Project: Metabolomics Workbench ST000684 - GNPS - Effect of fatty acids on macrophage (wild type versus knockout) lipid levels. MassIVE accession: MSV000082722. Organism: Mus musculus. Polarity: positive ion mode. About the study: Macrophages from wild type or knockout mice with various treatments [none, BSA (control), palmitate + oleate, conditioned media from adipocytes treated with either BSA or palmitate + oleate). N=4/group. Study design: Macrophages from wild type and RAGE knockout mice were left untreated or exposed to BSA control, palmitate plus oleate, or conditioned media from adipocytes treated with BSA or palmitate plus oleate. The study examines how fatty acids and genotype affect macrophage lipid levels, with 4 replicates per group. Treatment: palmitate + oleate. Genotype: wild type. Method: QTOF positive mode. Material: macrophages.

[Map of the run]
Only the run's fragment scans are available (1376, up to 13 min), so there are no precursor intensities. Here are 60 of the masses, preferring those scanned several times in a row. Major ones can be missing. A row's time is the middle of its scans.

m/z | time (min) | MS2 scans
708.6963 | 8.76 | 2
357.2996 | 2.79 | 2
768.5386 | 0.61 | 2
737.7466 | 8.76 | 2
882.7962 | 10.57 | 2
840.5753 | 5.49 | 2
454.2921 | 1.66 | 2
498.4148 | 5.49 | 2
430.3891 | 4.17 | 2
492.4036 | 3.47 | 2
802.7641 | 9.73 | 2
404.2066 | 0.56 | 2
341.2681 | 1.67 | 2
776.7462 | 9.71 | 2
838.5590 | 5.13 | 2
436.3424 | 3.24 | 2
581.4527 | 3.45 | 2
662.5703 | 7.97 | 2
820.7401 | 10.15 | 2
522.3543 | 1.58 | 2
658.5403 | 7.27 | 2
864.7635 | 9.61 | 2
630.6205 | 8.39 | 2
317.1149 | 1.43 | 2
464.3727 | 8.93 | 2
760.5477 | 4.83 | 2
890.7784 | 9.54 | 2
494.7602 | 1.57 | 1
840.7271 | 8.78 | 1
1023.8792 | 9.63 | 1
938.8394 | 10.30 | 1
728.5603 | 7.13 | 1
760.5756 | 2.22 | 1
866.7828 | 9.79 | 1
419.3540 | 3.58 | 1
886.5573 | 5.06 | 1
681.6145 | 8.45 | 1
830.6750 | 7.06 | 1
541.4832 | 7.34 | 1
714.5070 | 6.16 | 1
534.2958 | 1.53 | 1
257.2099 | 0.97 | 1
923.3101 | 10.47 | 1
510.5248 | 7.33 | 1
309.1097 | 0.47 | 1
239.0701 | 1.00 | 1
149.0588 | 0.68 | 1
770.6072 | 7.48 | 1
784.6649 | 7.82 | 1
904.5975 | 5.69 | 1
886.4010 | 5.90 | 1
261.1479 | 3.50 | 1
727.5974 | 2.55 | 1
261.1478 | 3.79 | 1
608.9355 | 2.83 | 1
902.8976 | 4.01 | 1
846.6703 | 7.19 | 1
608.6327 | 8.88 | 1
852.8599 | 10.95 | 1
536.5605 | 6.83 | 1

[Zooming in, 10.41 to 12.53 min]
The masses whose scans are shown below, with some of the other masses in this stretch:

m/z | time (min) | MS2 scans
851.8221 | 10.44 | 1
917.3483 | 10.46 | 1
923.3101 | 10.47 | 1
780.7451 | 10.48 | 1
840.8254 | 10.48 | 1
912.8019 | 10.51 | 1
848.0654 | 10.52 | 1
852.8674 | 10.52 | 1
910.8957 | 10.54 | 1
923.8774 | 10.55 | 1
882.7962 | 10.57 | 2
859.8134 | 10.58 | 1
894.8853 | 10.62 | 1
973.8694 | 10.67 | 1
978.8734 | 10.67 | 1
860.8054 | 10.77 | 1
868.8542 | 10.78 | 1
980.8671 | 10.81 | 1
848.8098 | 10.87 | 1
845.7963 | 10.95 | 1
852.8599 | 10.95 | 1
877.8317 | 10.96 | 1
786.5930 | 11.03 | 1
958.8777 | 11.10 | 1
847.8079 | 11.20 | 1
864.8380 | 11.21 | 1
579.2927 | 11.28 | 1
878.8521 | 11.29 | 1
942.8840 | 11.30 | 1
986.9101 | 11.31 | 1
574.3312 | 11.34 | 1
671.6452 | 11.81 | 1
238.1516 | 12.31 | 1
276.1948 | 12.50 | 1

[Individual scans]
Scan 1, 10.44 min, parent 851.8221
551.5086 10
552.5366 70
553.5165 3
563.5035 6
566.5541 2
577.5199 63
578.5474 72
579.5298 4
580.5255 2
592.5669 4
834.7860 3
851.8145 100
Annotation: Tentative composition C54H108NO5+. What was isolated is the M+1 isotope of that ion.

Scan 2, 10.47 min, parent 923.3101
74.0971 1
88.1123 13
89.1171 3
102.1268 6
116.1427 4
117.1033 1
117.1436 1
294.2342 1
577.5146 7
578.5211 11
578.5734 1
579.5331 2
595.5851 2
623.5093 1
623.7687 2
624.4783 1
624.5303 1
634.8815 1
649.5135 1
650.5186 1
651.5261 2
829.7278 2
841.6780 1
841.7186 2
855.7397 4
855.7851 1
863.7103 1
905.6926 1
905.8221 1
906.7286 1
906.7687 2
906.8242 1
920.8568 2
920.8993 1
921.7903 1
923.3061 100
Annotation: By mass alone: 116.1427 C7H18N+, 102.1268 C6H16N+, 88.1123 C5H14N+, 74.0971 C4H12N+.

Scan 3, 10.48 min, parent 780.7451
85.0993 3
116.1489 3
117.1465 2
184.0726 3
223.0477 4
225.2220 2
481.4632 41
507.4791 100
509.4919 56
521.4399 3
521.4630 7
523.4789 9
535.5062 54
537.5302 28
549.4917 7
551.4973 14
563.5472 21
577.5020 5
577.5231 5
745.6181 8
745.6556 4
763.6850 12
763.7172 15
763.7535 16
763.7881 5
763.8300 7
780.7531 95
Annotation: Precursor loses NH3 to 763.7172. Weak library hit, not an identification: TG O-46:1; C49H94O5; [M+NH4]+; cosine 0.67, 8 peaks.

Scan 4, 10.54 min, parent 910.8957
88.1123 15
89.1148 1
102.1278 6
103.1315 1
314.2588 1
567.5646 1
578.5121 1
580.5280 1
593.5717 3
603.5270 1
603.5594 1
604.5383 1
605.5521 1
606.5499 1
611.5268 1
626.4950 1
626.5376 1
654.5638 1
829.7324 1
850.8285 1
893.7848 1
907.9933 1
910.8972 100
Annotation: By mass alone: 102.1278 C6H16N+, 88.1123 C5H14N+.

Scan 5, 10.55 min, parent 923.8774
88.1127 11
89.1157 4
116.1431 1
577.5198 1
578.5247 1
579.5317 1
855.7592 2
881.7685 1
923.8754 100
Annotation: Tentative composition C57H115N2O6+. Another ion of the same compound would help confirm this.
Assigned peaks:
- 88.1127 C5H14N+
- 116.1431 C7H18N+
- 579.5317 C37H71O4+
- 923.8754 C57H115N2O6+ precursor

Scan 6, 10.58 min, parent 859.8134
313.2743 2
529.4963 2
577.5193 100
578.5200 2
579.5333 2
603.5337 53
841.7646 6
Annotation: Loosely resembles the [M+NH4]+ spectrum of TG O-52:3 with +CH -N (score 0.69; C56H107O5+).

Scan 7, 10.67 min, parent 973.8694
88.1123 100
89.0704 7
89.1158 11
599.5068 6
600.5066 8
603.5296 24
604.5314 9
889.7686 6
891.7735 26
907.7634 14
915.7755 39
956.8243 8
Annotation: By mass alone: 89.0704 C3H9N2O+, 88.1123 C5H14N+.

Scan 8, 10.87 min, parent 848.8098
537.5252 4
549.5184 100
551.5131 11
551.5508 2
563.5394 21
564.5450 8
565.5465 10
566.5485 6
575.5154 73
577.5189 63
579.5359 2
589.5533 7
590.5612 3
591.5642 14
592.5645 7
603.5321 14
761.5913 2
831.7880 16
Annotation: Tentative composition C54H106NO5+. A better scan would help confirm this.

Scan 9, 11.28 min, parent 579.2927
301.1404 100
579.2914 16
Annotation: [2M+Na]+ of C16H22O4; probably Dibutyl phthalate, CCCCOC(=O)c1ccccc1C(=O)OCCCC or a near isomer. Likely class: Benzene and substituted derivatives. Another ion of the same compound would help confirm this.
Assigned peaks:
- 301.1404 C16H22NaO4+
- 579.2914 C32H44NaO8+ precursor

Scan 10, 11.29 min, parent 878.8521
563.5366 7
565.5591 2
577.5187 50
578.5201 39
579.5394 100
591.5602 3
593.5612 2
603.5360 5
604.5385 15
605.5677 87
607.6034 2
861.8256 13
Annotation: Tentative composition C56H112NO5+. A better scan would help confirm this.

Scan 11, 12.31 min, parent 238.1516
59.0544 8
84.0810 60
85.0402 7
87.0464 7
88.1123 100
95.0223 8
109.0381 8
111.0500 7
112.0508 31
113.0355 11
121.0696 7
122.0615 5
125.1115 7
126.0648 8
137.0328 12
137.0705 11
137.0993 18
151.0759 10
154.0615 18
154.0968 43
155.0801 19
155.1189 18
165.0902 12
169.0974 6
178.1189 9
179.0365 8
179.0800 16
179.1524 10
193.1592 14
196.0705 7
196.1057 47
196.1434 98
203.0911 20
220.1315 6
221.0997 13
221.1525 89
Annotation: By mass alone: 88.1123 C5H14N+, 85.0402 C3H5N2O+, 84.0810 C5H10N+.

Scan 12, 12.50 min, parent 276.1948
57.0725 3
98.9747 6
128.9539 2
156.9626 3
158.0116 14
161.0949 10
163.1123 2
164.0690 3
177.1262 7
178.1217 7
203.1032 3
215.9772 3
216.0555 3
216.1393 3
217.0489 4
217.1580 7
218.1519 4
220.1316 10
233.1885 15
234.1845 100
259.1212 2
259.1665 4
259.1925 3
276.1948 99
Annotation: Ion C17H26NO2+, likely [M+H]+ of C17H25NO2; structure open.
Assigned peaks:
- 161.0949 C11H13O+
- 177.1262 C12H17O+ (C5H9NO lost)
- 178.1217 C11H16NO+ (C6H10O lost)
- 217.1580 C15H21O+ (C2H5NO lost)
- 220.1316 C13H18NO2+ (C4H8 lost)
- 233.1885 C16H25O+ (HNCO lost)
- 234.1845 C15H24NO+ (C2H2O lost)
- 276.1948 C17H26NO2+ precursor

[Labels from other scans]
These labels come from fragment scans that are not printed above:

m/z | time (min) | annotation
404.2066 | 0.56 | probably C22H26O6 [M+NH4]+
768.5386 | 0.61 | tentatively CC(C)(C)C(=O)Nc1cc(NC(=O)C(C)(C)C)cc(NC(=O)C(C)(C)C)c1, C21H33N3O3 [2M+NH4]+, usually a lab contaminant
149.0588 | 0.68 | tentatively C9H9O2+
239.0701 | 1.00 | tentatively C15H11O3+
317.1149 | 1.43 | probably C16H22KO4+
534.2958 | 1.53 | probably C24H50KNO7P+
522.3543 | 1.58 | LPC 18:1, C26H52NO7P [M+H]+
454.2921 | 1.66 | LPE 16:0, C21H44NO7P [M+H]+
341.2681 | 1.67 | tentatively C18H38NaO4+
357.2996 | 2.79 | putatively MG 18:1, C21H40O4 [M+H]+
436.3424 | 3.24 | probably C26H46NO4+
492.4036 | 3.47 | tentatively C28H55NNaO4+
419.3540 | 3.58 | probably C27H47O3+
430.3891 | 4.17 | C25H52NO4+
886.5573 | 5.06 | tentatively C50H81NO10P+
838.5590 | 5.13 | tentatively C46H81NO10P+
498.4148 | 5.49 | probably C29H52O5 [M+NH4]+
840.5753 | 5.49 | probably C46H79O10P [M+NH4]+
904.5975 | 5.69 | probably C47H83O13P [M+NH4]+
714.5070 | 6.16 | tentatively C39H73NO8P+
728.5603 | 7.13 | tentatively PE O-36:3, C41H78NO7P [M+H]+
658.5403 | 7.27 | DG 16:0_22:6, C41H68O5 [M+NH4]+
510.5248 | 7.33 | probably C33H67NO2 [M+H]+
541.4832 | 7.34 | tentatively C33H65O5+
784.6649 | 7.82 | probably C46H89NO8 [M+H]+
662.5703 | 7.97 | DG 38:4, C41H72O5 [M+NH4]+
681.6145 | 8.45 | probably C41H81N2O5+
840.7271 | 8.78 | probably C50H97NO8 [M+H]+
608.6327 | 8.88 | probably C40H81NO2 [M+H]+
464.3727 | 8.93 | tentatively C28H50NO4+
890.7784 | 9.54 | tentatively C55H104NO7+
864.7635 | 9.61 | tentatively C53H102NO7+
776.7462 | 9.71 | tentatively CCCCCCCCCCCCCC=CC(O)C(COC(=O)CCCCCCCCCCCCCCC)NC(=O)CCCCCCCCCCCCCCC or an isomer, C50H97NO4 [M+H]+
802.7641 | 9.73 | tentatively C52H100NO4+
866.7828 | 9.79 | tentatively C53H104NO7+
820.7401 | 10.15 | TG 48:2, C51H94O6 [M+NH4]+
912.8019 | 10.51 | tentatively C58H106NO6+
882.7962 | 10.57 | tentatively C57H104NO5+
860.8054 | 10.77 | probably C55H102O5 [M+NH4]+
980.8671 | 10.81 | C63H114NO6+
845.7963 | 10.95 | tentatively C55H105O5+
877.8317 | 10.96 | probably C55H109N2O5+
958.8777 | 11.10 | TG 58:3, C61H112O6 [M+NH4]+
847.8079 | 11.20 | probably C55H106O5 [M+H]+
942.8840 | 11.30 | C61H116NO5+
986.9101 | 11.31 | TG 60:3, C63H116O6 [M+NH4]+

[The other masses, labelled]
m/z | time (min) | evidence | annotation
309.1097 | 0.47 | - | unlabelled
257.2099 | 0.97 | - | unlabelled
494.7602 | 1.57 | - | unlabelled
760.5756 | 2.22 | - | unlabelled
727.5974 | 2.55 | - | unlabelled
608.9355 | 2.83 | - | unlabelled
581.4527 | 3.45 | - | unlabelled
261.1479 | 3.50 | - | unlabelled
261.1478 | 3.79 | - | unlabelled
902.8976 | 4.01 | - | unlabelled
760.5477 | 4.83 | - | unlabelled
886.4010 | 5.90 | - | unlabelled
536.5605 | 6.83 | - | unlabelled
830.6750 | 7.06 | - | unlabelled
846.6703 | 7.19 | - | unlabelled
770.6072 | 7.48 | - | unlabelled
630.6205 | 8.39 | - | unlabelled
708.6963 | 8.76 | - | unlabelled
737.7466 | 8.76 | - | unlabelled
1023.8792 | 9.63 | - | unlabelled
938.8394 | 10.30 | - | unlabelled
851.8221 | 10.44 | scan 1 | perhaps an isotope peak of C54H108NO5+
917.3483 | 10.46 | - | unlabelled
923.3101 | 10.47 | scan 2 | unlabelled
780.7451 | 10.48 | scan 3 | unlabelled
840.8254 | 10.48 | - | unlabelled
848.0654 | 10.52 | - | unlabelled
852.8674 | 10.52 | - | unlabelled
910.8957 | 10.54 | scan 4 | unlabelled
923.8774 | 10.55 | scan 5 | tentatively C57H115N2O6+
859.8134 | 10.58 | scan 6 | unlabelled
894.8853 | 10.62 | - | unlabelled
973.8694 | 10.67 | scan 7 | unlabelled
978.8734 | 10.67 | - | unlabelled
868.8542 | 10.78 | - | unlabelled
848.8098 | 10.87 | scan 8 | tentatively C54H106NO5+
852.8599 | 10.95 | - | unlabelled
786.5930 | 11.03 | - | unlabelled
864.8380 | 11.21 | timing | probably [M+NH4]+ of the molecule that gives 847.8079 (C55H106O5)
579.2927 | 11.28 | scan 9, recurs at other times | likely Dibutyl phthalate or an isomer, C16H22O4 [2M+Na]+, usually a lab contaminant (perhaps background, or a peak's tail)
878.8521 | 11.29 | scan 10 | tentatively C56H112NO5+
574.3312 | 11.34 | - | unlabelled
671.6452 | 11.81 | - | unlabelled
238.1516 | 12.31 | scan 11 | unlabelled
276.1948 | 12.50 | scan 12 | probably C17H25NO2 [M+H]+

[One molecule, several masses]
- At 11.20 min, 2 masses probably come from one molecule, C55H106O5: 847.8079 [M+H]+ and 864.8380 [M+NH4]+.